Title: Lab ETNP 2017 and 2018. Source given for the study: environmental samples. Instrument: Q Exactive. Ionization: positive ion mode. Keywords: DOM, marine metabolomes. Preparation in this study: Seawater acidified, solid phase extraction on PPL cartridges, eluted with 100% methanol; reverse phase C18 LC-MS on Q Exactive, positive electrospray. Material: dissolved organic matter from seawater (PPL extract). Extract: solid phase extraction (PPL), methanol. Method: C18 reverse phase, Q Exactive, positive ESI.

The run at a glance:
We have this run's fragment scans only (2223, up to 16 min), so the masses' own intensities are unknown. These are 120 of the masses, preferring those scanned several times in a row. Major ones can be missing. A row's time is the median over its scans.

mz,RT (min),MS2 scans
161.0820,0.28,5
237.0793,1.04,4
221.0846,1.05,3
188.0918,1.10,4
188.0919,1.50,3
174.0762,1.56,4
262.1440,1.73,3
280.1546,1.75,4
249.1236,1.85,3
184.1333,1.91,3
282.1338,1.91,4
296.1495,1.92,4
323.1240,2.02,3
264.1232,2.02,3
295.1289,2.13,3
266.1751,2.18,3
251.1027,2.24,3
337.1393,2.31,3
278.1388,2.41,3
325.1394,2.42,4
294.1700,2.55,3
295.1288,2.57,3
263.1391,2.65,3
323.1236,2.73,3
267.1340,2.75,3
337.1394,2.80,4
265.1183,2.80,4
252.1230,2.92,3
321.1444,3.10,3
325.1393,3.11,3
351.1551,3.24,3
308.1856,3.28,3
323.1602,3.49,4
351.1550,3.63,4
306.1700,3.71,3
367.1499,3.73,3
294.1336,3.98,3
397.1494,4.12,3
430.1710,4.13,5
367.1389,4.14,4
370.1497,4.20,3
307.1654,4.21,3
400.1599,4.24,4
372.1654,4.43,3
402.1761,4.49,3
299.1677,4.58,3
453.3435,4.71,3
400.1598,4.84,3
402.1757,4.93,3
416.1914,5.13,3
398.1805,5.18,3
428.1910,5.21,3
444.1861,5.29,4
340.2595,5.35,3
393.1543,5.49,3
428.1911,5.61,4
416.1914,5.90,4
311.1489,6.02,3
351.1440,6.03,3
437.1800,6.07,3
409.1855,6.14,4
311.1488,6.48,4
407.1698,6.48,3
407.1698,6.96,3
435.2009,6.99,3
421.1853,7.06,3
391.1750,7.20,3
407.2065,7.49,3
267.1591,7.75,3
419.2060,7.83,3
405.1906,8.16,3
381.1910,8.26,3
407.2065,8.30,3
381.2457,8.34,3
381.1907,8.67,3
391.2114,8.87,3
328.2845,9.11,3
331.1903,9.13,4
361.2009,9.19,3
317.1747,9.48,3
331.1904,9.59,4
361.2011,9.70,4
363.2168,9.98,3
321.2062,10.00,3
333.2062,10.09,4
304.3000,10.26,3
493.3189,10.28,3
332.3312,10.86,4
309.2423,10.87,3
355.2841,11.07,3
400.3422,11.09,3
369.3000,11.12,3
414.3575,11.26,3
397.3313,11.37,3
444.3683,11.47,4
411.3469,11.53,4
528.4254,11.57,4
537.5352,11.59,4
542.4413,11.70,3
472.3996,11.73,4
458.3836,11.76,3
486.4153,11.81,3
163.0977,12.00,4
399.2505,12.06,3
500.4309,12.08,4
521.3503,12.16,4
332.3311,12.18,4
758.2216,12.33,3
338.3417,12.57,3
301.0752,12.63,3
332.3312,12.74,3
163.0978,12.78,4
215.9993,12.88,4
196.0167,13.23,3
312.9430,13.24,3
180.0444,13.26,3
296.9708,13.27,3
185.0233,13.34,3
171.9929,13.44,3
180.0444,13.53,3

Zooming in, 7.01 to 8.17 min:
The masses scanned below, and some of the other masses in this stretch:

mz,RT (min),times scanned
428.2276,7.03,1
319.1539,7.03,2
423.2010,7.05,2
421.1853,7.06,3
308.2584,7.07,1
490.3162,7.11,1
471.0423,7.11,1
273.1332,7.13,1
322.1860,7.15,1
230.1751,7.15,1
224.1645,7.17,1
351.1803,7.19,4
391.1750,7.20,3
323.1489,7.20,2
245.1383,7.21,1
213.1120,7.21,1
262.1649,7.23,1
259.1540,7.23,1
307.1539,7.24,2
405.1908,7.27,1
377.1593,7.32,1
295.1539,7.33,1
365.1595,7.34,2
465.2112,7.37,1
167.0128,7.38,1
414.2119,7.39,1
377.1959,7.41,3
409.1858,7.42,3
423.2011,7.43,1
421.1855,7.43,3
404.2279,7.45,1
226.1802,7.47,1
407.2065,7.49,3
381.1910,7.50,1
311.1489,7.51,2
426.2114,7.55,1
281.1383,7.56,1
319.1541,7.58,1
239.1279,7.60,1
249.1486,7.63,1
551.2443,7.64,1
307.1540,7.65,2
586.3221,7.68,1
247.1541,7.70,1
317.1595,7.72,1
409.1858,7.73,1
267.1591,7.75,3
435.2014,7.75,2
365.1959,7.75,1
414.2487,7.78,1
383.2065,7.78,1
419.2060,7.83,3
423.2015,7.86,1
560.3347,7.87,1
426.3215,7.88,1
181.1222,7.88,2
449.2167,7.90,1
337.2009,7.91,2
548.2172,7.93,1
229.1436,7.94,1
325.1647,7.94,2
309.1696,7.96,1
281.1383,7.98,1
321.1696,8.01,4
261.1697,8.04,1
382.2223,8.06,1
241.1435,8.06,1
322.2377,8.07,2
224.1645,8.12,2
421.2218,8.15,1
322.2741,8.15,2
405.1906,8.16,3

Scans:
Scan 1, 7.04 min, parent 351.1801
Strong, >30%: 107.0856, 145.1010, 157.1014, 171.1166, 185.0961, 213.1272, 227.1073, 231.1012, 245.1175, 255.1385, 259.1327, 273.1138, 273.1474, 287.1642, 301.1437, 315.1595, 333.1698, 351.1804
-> C19H27O6+; most likely C19H26O6 as [M+H]+. No structure assigned. Estimated probability 0.72.
Peak formulas, by exact mass: 107.0856 C8H11+ | 145.1010 C11H13+ | 157.1014 C12H13+ | 171.1166 C13H15+ | 185.0961 C13H13O+ | 213.1272 C15H17O+ | 231.1012 C14H15O3+ | 245.1175 C15H17O3+ | 255.1385 C17H19O2+ | 259.1327 C16H19O3+ loss of C3H8O3 | 287.1642 C18H23O3+ loss of CH2O2 + H2O | 301.1437 C18H21O4+ | 315.1595 C19H23O4+ loss of 2 H2O | 333.1698 C19H25O5+ loss of H2O | 351.1804 C19H27O6+ precursor

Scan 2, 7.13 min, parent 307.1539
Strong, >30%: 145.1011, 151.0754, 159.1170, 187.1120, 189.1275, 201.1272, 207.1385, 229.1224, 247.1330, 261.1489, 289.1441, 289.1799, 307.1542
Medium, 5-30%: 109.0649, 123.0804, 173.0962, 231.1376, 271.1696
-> C17H23O5+; most likely C17H22O5 as [M+H]+. No structure assigned. Estimated probability 0.76.
Peak formulas, by exact mass: 109.0649 C7H9O+ | 123.0804 C8H11O+ | 145.1011 C11H13+ | 151.0754 C9H11O2+ | 159.1170 C12H15+ | 173.0962 C12H13O+ | 187.1120 C13H15O+ | 189.1275 C13H17O+ | 201.1272 C14H17O+ | 207.1385 C13H19O2+ | 229.1224 C15H17O2+ loss of C2H6O3 | 231.1376 C15H19O2+ loss of C2H4O3 | 247.1330 C15H19O3+ loss of C2H4O2 | 261.1489 C16H21O3+ loss of CH2O2 | 289.1441 C17H21O4+ loss of H2O | 307.1542 C17H23O5+ precursor
Ranked candidates for C17H22O5 [M+H]+: Tenulin, CC1CC2OC(=O)C3(C)C2C(OC3(C)O)C2(C)C(=O)C=CC12: 0.09 | Arnicolide A, CC(=O)OC1C2C(CC(C)C3C=CC(=O)C31C)OC(=O)C2C: 0.04 | other: 0.87

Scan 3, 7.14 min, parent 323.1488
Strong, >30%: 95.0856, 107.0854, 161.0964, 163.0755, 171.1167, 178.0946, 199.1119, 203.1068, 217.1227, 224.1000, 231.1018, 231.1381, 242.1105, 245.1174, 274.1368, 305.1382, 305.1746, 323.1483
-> Ion formula C17H23O6+; adduct and structure open. A better scan would help confirm this. Estimated probability 0.97.
Peak formulas, by exact mass: 95.0856 C7H11+ | 107.0854 C8H11+ | 161.0964 C11H13O+ | 163.0755 C10H11O2+ | 171.1167 C13H15+ | 199.1119 C14H15O+ | 203.1068 C13H15O2+ | 217.1227 C14H17O2+ | 231.1018 C14H15O3+ loss of C3H8O3 | 231.1381 C15H19O2+ loss of C2H4O4 | 245.1174 C15H17O3+ loss of C2H6O3 | 305.1382 C17H21O5+ loss of H2O | 323.1483 C17H23O6+ precursor

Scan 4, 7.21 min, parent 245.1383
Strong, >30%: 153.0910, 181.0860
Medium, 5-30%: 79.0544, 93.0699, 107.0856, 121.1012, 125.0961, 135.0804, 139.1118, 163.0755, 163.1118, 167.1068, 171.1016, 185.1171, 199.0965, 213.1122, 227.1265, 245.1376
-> Ion formula C12H21O5+; adduct and structure open. Estimated probability 1.00.
Peak formulas, by exact mass: 79.0544 C6H7+ | 93.0699 C7H9+ | 107.0856 C8H11+ | 121.1012 C9H13+ | 125.0961 C8H13O+ | 135.0804 C9H11O+ | 139.1118 C9H15O+ | 153.0910 C9H13O2+ loss of C3H8O3 | 163.0755 C10H11O2+ | 163.1118 C11H15O+ | 167.1068 C10H15O2+ loss of C2H6O3 | 171.1016 C9H15O3+ loss of C3H6O2 | 181.0860 C10H13O3+ | 185.1171 C10H17O3+ loss of C2H4O2 | 199.0965 C10H15O4+ loss of C2H6O | 213.1122 C11H17O4+ loss of CH4O | 245.1376 C12H21O5+ precursor

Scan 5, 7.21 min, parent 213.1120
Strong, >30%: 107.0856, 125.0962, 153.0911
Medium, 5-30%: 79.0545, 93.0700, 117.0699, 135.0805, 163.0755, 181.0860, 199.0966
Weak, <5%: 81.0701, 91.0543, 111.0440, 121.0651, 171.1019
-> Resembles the [M+H-H2O]+ spectrum of Genipin (COC(=O)C1=COC(O)C2C(CO)=CCC12, m/z 209.0808); the precursor differs by +H4. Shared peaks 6, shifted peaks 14. Ion formula C11H17O4+. Reads as four more hydrogens. The scaffold is a hypothesis.
Peak formulas, by exact mass: 79.0545 C6H7+ | 81.0701 C6H9+ | 91.0543 C7H7+ | 93.0700 C7H9+ | 107.0856 C8H11+ | 121.0651 C8H9O+ loss of C3H8O3 | 125.0962 C8H13O+ loss of C3H4O3 | 135.0805 C9H11O+ loss of C2H6O3 | 153.0911 C9H13O2+ loss of C2H4O2 | 163.0755 C10H11O2+ | 171.1019 C9H15O3+ loss of C2H2O | 181.0860 C10H13O3+ loss of CH4O | 199.0966 C10H15O4+ loss of CH2

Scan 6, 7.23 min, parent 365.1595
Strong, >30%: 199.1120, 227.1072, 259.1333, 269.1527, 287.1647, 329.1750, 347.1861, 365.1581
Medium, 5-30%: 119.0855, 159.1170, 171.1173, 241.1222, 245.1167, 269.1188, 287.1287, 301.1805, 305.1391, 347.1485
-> C19H25O7+; most likely C19H24O7 as [M+H]+. No structure assigned. Estimated probability 0.84.
Peak formulas, by exact mass: 119.0855 C9H11+ | 159.1170 C12H15+ | 171.1173 C13H15+ | 199.1120 C14H15O+ | 227.1072 C15H15O2+ | 241.1222 C16H17O2+ | 245.1167 C15H17O3+ | 259.1333 C16H19O3+ | 287.1287 C17H19O4+ loss of C2H6O3 | 287.1647 C18H23O3+ loss of CH2O4 | 305.1391 C17H21O5+ loss of C2H4O2 | 347.1485 C19H23O6+ loss of H2O | 365.1581 C19H25O7+ precursor

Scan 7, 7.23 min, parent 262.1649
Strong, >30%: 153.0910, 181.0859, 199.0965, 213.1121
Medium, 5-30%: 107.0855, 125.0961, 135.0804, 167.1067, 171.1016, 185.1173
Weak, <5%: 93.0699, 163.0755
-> C12H24NO5+; most likely C12H20O5 as [M+NH4]+. No structure assigned. Estimated probability 0.99.
Peak formulas, by exact mass: 93.0699 C7H9+ | 107.0855 C8H11+ | 125.0961 C8H13O+ | 135.0804 C9H11O+ | 153.0910 C9H13O2+ | 163.0755 C10H11O2+ | 167.1067 C10H15O2+ | 171.1016 C9H15O3+ loss of C3H9NO2 | 181.0859 C10H13O3+ | 185.1173 C10H17O3+ loss of C2H7NO2 | 199.0965 C10H15O4+ | 213.1121 C11H17O4+
Ranked candidates for C12H20O5 [M+NH4]+: dimethyl 4-oxodecanedioate, COC(=O)CCCCCC(=O)CCC(=O)OC: 0.42 | dimethyl 5-oxodecanedioate, COC(=O)CCCCC(=O)CCCC(=O)OC: 0.04 | other: 0.54

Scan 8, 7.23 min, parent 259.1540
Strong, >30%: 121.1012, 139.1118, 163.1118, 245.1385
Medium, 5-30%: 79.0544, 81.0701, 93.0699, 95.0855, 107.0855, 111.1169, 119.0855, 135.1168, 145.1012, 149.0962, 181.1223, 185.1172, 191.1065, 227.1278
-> C13H23O5+; most likely C13H22O5 as [M+H]+. No structure assigned. Estimated probability 0.96.
Peak formulas, by exact mass: 79.0544 C6H7+ | 81.0701 C6H9+ | 93.0699 C7H9+ | 95.0855 C7H11+ | 107.0855 C8H11+ | 111.1169 C8H15+ | 119.0855 C9H11+ | 121.1012 C9H13+ | 135.1168 C10H15+ | 139.1118 C9H15O+ | 145.1012 C11H13+ | 149.0962 C10H13O+ | 163.1118 C11H15O+ | 181.1223 C11H17O2+ loss of C2H6O3 | 185.1172 C10H17O3+ loss of C3H6O2 | 191.1065 C12H15O2+ | 227.1278 C12H19O4+ loss of CH4O | 245.1385 C12H21O5+ loss of CH2

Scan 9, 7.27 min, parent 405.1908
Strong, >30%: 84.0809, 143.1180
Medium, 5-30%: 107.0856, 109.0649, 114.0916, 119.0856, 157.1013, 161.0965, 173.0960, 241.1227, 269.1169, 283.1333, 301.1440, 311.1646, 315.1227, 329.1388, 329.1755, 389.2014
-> Small ions: 157.1013 C12H13+, 143.1180 C7H15N2O+, 119.0856 C9H11+, 114.0916 C6H12NO+, 109.0649 C7H9O+, 107.0856 C8H11+, 84.0809 C5H10N+. Commonly read as 84.0809 (lysine or pipecolate immonium), though other structures fit.

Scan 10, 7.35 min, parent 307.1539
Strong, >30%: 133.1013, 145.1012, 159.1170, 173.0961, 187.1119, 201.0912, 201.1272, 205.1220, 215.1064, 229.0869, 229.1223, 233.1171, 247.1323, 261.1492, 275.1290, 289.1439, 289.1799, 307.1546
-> Ion formula C17H23O5+; adduct and structure open. Estimated probability 1.00.
Peak formulas, by exact mass: 133.1013 C10H13+ | 145.1012 C11H13+ | 159.1170 C12H15+ | 173.0961 C12H13O+ | 187.1119 C13H15O+ | 201.0912 C13H13O2+ | 201.1272 C14H17O+ | 205.1220 C13H17O2+ | 215.1064 C14H15O2+ loss of C3H8O3 | 229.0869 C14H13O3+ | 229.1223 C15H17O2+ loss of C2H6O3 | 233.1171 C14H17O3+ loss of C3H6O2 | 247.1323 C15H19O3+ loss of C2H4O2 | 261.1492 C16H21O3+ loss of CH2O2 | 289.1439 C17H21O4+ loss of H2O | 307.1546 C17H23O5+ precursor

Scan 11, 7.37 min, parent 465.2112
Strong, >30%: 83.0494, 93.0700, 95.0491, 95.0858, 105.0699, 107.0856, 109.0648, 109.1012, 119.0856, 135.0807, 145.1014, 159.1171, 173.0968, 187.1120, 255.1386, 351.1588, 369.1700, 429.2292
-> Tentative composition C24H33O9+. Estimated probability 0.54.
Peak formulas, by exact mass: 83.0494 C5H7O+ | 93.0700 C7H9+ | 95.0491 C6H7O+ | 95.0858 C7H11+ | 105.0699 C8H9+ | 107.0856 C8H11+ | 109.0648 C7H9O+ | 109.1012 C8H13+ | 119.0856 C9H11+ | 135.0807 C9H11O+ | 145.1014 C11H13+ | 159.1171 C12H15+ | 173.0968 C12H13O+ | 187.1120 C13H15O+ | 255.1386 C17H19O2+ | 351.1588 C22H23O4+ | 369.1700 C22H25O5+

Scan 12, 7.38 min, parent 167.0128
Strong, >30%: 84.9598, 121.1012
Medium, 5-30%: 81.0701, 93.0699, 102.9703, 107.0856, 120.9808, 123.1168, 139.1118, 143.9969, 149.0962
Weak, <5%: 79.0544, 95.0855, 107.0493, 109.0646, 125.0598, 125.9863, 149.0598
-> Unknown.

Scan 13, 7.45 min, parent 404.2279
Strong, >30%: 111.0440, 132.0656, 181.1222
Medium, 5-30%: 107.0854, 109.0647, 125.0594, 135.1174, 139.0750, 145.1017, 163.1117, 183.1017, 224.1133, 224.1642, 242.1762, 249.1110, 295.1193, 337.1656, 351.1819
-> Tentative composition C19H34NO8+. This ion alone may not settle the call. Estimated probability 0.63.
Peak formulas, by exact mass: 107.0854 C8H11+ | 109.0647 C7H9O+ | 111.0440 C6H7O2+ | 125.0594 C7H9O2+ | 132.0656 C5H10NO3+ | 135.1174 C10H15+ | 139.0750 C8H11O2+ | 145.1017 C11H13+ | 163.1117 C11H15O+ | 181.1222 C11H17O2+ | 183.1017 C10H15O3+ | 224.1133 C8H18NO6+ | 224.1642 C13H22NO2+ | 242.1762 C13H24NO3+ | 337.1656 C18H25O6+

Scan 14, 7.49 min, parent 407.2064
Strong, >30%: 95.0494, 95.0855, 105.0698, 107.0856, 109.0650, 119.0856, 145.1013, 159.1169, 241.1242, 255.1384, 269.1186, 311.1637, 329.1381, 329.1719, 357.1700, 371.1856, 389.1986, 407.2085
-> C22H31O7+; most likely C22H30O7 as [M+H]+. No structure assigned. Estimated probability 0.83.
Peak formulas, by exact mass: 95.0494 C6H7O+ | 95.0855 C7H11+ | 105.0698 C8H9+ | 107.0856 C8H11+ | 109.0650 C7H9O+ | 119.0856 C9H11+ | 145.1013 C11H13+ | 159.1169 C12H15+ | 255.1384 C17H19O2+ | 311.1637 C20H23O3+ | 329.1381 C19H21O5+ | 357.1700 C21H25O5+ | 371.1856 C22H27O5+ loss of 2 H2O | 407.2085 C22H31O7+ precursor
Ranked candidates for C22H30O7 [M+H]+: COC1=C(C)C2(O)CC(=O)OC3CC4C(C)CC(O)C(=O)C4(C)C(C)(C1=O)C32C: 0.06 | Picrasin E, COC1=CC(C)C2CC3OC(=O)CC4(O)C(C)C5OCOC5C(C2(C)C1=O)C34C: 0.04 | other: 0.90

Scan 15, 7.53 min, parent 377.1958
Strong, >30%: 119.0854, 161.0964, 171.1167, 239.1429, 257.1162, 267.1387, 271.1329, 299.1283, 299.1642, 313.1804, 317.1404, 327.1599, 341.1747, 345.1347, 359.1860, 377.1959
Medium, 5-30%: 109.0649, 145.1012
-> C21H29O6+; most likely C21H28O6 as [M+H]+. No structure assigned. Estimated probability 0.83.
Peak formulas, by exact mass: 109.0649 C7H9O+ | 119.0854 C9H11+ | 145.1012 C11H13+ | 161.0964 C11H13O+ | 171.1167 C13H15+ | 239.1429 C17H19O+ | 267.1387 C18H19O2+ | 271.1329 C17H19O3+ | 299.1283 C18H19O4+ | 299.1642 C19H23O3+ loss of C2H6O3 | 313.1804 C20H25O3+ loss of CH2O2 + H2O | 327.1599 C20H23O4+ | 341.1747 C21H25O4+ loss of 2 H2O | 359.1860 C21H27O5+ loss of H2O | 377.1959 C21H29O6+ precursor
Ranked candidates for C21H28O6 [M+H]+: picrasin B, COC1=C(C)C2CC(=O)OC3CC4C(C)CC(O)C(=O)C4(C)C(C1=O)C32C: 0.26 | 12alpha-Hydroxy-13,18-dehydroparain, C=C1C(O)C(O)C2C3(C)C(=O)C(OC)=CC(C)C3CC3OC(=O)CC1C32C: 0.16 | other: 0.58

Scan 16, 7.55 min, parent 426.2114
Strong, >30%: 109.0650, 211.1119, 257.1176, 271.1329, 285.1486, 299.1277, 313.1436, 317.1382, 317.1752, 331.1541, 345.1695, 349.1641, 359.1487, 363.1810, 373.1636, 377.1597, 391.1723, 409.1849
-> C21H32NO8+; most likely C21H28O8 as [M+NH4]+. No structure assigned. Estimated probability 0.92.
Peak formulas, by exact mass: 109.0650 C7H9O+ | 211.1119 C15H15O+ | 285.1486 C18H21O3+ | 299.1277 C18H19O4+ | 313.1436 C19H21O4+ | 317.1382 C18H21O5+ | 317.1752 C19H25O4+ | 331.1541 C19H23O5+ | 345.1695 C20H25O5+ | 349.1641 C19H25O6+ loss of C2H7NO2 | 359.1487 C20H23O6+ | 363.1810 C20H27O6+ loss of CH5NO2 | 373.1636 C21H25O6+ loss of 2 H2O + NH3 | 377.1597 C20H25O7+ | 409.1849 C21H29O8+ loss of NH3

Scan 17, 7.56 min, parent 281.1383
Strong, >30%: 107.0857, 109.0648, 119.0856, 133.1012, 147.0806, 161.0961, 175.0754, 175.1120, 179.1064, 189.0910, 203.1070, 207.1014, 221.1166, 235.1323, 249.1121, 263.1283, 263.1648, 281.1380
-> C15H21O5+; most likely C15H20O5 as [M+H]+. No structure assigned. Estimated probability 0.85.
Peak formulas, by exact mass: 107.0857 C8H11+ | 109.0648 C7H9O+ | 119.0856 C9H11+ | 133.1012 C10H13+ | 147.0806 C10H11O+ | 161.0961 C11H13O+ | 175.0754 C11H11O2+ | 175.1120 C12H15O+ | 179.1064 C11H15O2+ | 189.0910 C12H13O2+ loss of C3H8O3 | 203.1070 C13H15O2+ loss of C2H6O3 | 207.1014 C12H15O3+ loss of C3H6O2 | 221.1166 C13H17O3+ loss of C2H4O2 | 235.1323 C14H19O3+ loss of CH2O2 | 249.1121 C14H17O4+ loss of CH4O | 263.1283 C15H19O4+ loss of H2O | 281.1380 C15H21O5+ precursor

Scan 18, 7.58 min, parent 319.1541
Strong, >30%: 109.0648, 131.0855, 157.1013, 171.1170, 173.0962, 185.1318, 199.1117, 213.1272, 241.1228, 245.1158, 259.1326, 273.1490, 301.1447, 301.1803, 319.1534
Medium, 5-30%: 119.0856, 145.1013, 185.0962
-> Ion formula C18H23O5+; adduct and structure open. Estimated probability 1.00.
Peak formulas, by exact mass: 109.0648 C7H9O+ | 119.0856 C9H11+ | 131.0855 C10H11+ | 145.1013 C11H13+ | 157.1013 C12H13+ | 171.1170 C13H15+ | 173.0962 C12H13O+ | 185.0962 C13H13O+ | 185.1318 C14H17+ | 199.1117 C14H15O+ | 213.1272 C15H17O+ | 241.1228 C16H17O2+ loss of C2H6O3 | 259.1326 C16H19O3+ loss of C2H4O2 | 273.1490 C17H21O3+ loss of CH2O2 | 319.1534 C18H23O5+ precursor

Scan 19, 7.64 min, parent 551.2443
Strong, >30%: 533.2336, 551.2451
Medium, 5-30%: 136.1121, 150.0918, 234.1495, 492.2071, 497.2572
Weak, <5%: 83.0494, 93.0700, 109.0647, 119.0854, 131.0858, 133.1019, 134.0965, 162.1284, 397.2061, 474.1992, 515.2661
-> Losses from the precursor: H2O to 533.2336. Small ions: 150.0918 C9H12NO+, 136.1121 C9H14N+, 134.0965 C9H12N+, 131.0858 C10H11+, 119.0854 C9H11+, 109.0647 C7H9O+, 93.0700 C7H9+, 83.0494 C5H7O+.

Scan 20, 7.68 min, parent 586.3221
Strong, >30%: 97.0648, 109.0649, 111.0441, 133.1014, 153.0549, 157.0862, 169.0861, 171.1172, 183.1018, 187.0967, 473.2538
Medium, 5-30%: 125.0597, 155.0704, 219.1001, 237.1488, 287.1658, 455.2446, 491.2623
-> C29H48NO11+; most likely C29H44O11 as [M+NH4]+. No structure assigned. Estimated probability 0.95.
Peak formulas, by exact mass: 97.0648 C6H9O+ | 109.0649 C7H9O+ | 111.0441 C6H7O2+ | 125.0597 C7H9O2+ | 133.1014 C10H13+ | 153.0549 C8H9O3+ | 155.0704 C8H11O3+ | 157.0862 C8H13O3+ | 169.0861 C9H13O3+ | 171.1172 C13H15+ | 183.1018 C10H15O3+ | 187.0967 C9H15O4+ | 237.1488 C14H21O3+ | 455.2446 C27H35O6+ | 473.2538 C27H37O7+

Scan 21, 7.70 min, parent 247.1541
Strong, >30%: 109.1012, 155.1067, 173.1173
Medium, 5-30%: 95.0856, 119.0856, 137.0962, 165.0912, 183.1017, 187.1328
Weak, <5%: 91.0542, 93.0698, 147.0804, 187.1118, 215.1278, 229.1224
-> [M+H]+ of C12H22O5; a weak lead is dimethyl 2-hydroxydecanedioate, COC(=O)CCCCCCCC(O)C(=O)OC or something close to it. Estimated probability 0.51.
Peak formulas, by exact mass: 91.0542 C7H7+ | 95.0856 C7H11+ | 109.1012 C8H13+ | 119.0856 C9H11+ | 137.0962 C9H13O+ | 147.0804 C10H11O+ | 155.1067 C9H15O2+ loss of C3H8O3 | 165.0912 C10H13O2+ | 173.1173 C9H17O3+ loss of C3H6O2 | 183.1017 C10H15O3+ | 187.1328 C10H19O3+ loss of C2H4O2 | 215.1278 C11H19O4+ loss of CH4O
Ranked candidates for C12H22O5 [M+H]+: dimethyl 2-hydroxydecanedioate, COC(=O)CCCCCCCC(O)C(=O)OC: 0.35 | other: 0.65

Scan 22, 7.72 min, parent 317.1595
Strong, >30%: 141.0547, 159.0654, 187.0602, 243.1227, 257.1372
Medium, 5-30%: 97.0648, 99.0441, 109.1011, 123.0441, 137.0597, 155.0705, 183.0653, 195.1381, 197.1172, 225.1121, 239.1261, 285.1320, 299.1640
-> C15H25O7+; most likely C15H24O7 as [M+H]+. No structure assigned. Estimated probability 0.90.
Peak formulas, by exact mass: 97.0648 C6H9O+ | 99.0441 C5H7O2+ | 109.1011 C8H13+ | 123.0441 C7H7O2+ | 137.0597 C8H9O2+ | 141.0547 C7H9O3+ | 155.0705 C8H11O3+ | 159.0654 C7H11O4+ | 183.0653 C9H11O4+ | 187.0602 C8H11O5+ | 195.1381 C12H19O2+ | 197.1172 C11H17O3+ | 225.1121 C12H17O4+ loss of C3H8O3 | 243.1227 C12H19O5+ loss of C3H6O2

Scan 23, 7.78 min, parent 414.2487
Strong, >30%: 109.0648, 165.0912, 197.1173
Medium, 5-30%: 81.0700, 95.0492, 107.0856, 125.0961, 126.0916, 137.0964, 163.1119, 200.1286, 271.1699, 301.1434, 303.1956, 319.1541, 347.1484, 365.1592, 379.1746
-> C21H36NO7+; most likely C21H35NO7 as [M+H]+. No structure assigned. Estimated probability 0.87.
Peak formulas, by exact mass: 81.0700 C6H9+ | 95.0492 C6H7O+ | 107.0856 C8H11+ | 109.0648 C7H9O+ | 125.0961 C8H13O+ | 126.0916 C7H12NO+ | 137.0964 C9H13O+ | 163.1119 C11H15O+ | 165.0912 C10H13O2+ | 197.1173 C11H17O3+ | 200.1286 C10H18NO3+ | 271.1699 C18H23O2+ | 301.1434 C18H21O4+ | 303.1956 C19H27O3+ | 319.1541 C18H23O5+

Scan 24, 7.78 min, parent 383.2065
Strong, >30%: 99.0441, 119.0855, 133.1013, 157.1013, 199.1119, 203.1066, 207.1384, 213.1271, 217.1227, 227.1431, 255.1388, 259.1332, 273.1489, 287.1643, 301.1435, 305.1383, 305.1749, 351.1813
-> C20H31O7+; most likely C20H30O7 as [M+H]+. No structure assigned. Estimated probability 0.94.
Peak formulas, by exact mass: 99.0441 C5H7O2+ | 119.0855 C9H11+ | 133.1013 C10H13+ | 157.1013 C12H13+ | 199.1119 C14H15O+ | 203.1066 C13H15O2+ | 207.1384 C13H19O2+ | 217.1227 C14H17O2+ | 255.1388 C17H19O2+ | 273.1489 C17H21O3+ | 287.1643 C18H23O3+ | 301.1435 C18H21O4+ | 305.1383 C17H21O5+ | 305.1749 C18H25O4+ loss of C2H6O3 | 351.1813 C19H27O6+ loss of CH4O

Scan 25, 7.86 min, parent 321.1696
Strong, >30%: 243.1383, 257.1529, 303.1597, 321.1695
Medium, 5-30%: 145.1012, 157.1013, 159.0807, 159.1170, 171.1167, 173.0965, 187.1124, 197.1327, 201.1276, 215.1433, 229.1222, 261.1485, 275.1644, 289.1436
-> C18H25O5+; most likely C18H24O5 as [M+H]+. No structure assigned. Estimated probability 0.88.
Peak formulas, by exact mass: 145.1012 C11H13+ | 157.1013 C12H13+ | 159.0807 C11H11O+ | 159.1170 C12H15+ | 171.1167 C13H15+ | 173.0965 C12H13O+ | 187.1124 C13H15O+ | 197.1327 C15H17+ | 201.1276 C14H17O+ | 215.1433 C15H19O+ | 229.1222 C15H17O2+ loss of C3H8O3 | 243.1383 C16H19O2+ loss of C2H6O3 | 257.1529 C17H21O2+ loss of CH2O2 + H2O | 261.1485 C16H21O3+ loss of C2H4O2 | 275.1644 C17H23O3+ loss of CH2O2 | 289.1436 C17H21O4+ loss of CH4O | 303.1597 C18H23O4+ loss of H2O | 321.1695 C18H25O5+ precursor

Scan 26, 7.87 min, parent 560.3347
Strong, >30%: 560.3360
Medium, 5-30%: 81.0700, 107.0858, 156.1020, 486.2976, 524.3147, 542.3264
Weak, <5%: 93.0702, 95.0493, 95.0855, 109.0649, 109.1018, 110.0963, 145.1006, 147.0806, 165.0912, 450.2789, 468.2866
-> Losses from the precursor: 2 H2O to 524.3147. Small ions: 165.0912 C10H13O2+, 156.1020 C8H14NO2+, 110.0963 C7H12N+, 109.0649 C7H9O+, 107.0858 C8H11+, 95.0855 C7H11+, 95.0493 C6H7O+, 93.0702 C7H9+, 81.0700 C6H9+.

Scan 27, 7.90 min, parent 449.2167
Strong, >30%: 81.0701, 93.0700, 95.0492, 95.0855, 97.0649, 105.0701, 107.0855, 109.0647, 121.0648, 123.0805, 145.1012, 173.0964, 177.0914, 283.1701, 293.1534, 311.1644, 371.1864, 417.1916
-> C24H33O8+; most likely C24H32O8 as [M+H]+. No structure assigned. Estimated probability 0.83.
Peak formulas, by exact mass: 81.0701 C6H9+ | 93.0700 C7H9+ | 95.0492 C6H7O+ | 95.0855 C7H11+ | 97.0649 C6H9O+ | 105.0701 C8H9+ | 107.0855 C8H11+ | 109.0647 C7H9O+ | 121.0648 C8H9O+ | 123.0805 C8H11O+ | 145.1012 C11H13+ | 173.0964 C12H13O+ | 177.0914 C11H13O2+ | 283.1701 C19H23O2+ | 311.1644 C20H23O3+ | 371.1864 C22H27O5+ loss of C2H6O3 | 417.1916 C23H29O7+ loss of CH4O

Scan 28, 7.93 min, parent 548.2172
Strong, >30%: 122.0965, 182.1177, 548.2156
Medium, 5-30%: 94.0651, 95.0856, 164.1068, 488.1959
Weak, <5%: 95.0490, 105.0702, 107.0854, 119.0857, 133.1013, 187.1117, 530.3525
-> Tentative composition C33H30N3O5+. This ion alone may not settle the call. Estimated probability 0.51.
Peak formulas, by exact mass: 94.0651 C6H8N+ | 95.0490 C6H7O+ | 95.0856 C7H11+ | 105.0702 C8H9+ | 119.0857 C9H11+ | 122.0965 C8H12N+ | 164.1068 C10H14NO+ | 182.1177 C10H16NO2+ | 488.1959 C31H26N3O3+ loss of C2H4O2 | 548.2156 C33H30N3O5+ precursor

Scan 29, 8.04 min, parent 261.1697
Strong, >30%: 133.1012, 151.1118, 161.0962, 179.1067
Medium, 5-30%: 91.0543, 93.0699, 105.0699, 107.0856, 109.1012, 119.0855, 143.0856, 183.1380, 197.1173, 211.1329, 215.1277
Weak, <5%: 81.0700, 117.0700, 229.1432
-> C13H25O5+; most likely C13H24O5 as [M+H]+. No structure assigned. Estimated probability 1.00.
Peak formulas, by exact mass: 81.0700 C6H9+ | 91.0543 C7H7+ | 93.0699 C7H9+ | 105.0699 C8H9+ | 107.0856 C8H11+ | 109.1012 C8H13+ | 117.0700 C9H9+ | 119.0855 C9H11+ | 133.1012 C10H13+ | 143.0856 C11H11+ | 151.1118 C10H15O+ | 161.0962 C11H13O+ | 179.1067 C11H15O2+ | 183.1380 C11H19O2+ loss of C2H6O3 | 197.1173 C11H17O3+ | 211.1329 C12H19O3+ | 215.1277 C11H19O4+ loss of C2H6O | 229.1432 C12H21O4+ loss of CH4O

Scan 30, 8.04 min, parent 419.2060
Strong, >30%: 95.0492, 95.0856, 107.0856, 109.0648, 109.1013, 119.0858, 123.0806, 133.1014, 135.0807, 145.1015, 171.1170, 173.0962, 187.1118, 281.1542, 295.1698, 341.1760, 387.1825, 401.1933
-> Tentative composition C23H31O7+. Estimated probability 0.79.
Peak formulas, by exact mass: 95.0492 C6H7O+ | 95.0856 C7H11+ | 107.0856 C8H11+ | 109.0648 C7H9O+ | 109.1013 C8H13+ | 119.0858 C9H11+ | 123.0806 C8H11O+ | 133.1014 C10H13+ | 135.0807 C9H11O+ | 145.1015 C11H13+ | 171.1170 C13H15+ | 173.0962 C12H13O+ | 187.1118 C13H15O+ | 281.1542 C19H21O2+ | 295.1698 C20H23O2+ | 341.1760 C21H25O4+ loss of C2H6O3

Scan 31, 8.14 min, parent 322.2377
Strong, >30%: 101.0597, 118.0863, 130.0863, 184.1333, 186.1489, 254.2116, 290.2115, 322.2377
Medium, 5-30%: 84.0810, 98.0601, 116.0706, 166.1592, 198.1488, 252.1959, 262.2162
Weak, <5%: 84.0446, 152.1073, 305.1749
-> C19H32NO3+; most likely C19H31NO3 as [M+H]+. No structure assigned. Estimated probability 0.75.
Peak formulas, by exact mass: 84.0446 C4H6NO+ | 84.0810 C5H10N+ | 98.0601 C5H8NO+ | 101.0597 C5H9O2+ | 116.0706 C5H10NO2+ | 118.0863 C5H12NO2+ | 130.0863 C6H12NO2+ | 152.1073 C9H14NO+ | 166.1592 C11H20N+ | 184.1333 C10H18NO2+ | 186.1489 C10H20NO2+ | 198.1488 C11H20NO2+ | 252.1959 C15H26NO2+ loss of C4H6O | 254.2116 C15H28NO2+ loss of C4H4O | 262.2162 C17H28NO+ loss of C2H4O2 | 290.2115 C18H28NO2+ loss of CH4O | 322.2377 C19H32NO3+ precursor

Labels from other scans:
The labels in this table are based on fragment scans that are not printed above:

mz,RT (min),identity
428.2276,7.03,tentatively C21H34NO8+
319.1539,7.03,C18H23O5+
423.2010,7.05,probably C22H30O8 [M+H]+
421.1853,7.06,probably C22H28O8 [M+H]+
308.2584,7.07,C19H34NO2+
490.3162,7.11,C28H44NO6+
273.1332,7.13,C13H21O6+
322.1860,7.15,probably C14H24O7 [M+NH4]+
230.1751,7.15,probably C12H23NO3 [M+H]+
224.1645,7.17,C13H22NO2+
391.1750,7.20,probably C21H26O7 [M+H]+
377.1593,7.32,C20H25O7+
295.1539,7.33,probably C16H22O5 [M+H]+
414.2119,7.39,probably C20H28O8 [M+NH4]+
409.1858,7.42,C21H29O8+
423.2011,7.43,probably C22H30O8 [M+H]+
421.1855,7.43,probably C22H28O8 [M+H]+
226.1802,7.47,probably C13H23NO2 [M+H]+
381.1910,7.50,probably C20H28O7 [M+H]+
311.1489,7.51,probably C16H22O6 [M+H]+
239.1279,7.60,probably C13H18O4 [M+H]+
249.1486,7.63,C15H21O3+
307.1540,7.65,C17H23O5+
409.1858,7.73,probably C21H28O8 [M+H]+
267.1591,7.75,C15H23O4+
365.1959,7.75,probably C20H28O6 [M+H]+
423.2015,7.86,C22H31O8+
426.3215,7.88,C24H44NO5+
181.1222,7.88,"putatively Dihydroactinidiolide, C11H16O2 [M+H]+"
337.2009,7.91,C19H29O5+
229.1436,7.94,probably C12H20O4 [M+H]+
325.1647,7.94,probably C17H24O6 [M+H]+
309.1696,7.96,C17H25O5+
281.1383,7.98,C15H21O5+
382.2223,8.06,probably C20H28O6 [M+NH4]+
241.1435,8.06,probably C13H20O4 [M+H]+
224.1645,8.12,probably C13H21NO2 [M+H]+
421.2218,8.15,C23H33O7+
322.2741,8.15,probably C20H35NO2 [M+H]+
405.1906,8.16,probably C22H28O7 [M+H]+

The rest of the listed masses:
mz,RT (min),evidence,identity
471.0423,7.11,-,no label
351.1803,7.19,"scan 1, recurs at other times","probably C19H26O6 [M+H]+ (perhaps background, or a peak's tail)"
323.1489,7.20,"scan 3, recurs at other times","probably C17H23O6+ (perhaps background, or a peak's tail)"
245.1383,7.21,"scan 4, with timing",probably [M+H]+ of the molecule that gives 262.1649 (C12H20O5)
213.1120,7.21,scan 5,C11H17O4+
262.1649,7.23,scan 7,probably C12H20O5 [M+NH4]+
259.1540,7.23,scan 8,probably C13H22O5 [M+H]+
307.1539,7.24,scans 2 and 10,probably C17H22O5 [M+H]+
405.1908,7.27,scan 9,no label
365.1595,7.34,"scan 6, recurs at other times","probably C19H24O7 [M+H]+ (perhaps background, or a peak's tail)"
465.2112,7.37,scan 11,tentatively C24H33O9+
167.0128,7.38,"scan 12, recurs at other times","no label (perhaps background, or a peak's tail)"
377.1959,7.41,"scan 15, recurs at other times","probably C21H28O6 [M+H]+ (perhaps background, or a peak's tail)"
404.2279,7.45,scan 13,tentatively C19H34NO8+
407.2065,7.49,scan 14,probably C22H30O7 [M+H]+
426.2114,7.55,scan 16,probably C21H28O8 [M+NH4]+
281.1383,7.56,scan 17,probably C15H20O5 [M+H]+
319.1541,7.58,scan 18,C18H23O5+
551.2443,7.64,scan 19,no label
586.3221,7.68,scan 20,probably C29H44O11 [M+NH4]+
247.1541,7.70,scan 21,"tentatively dimethyl 2-hydroxydecanedioate or an isomer, C12H22O5 [M+H]+"
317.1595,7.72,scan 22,probably C15H24O7 [M+H]+
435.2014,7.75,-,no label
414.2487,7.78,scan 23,probably C21H35NO7 [M+H]+
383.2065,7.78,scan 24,probably C20H30O7 [M+H]+
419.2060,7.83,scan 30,tentatively C23H31O7+
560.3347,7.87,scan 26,no label
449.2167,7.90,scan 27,probably C24H32O8 [M+H]+
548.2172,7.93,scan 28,tentatively C33H30N3O5+
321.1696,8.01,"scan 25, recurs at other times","probably C18H24O5 [M+H]+ (perhaps background, or a peak's tail)"
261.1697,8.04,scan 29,probably C13H24O5 [M+H]+
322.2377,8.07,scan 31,probably C19H31NO3 [M+H]+

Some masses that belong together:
- At 7.23 min, 2 masses probably come from one molecule, C12H20O5: 262.1649 [M+NH4]+ and 245.1383 [M+H]+.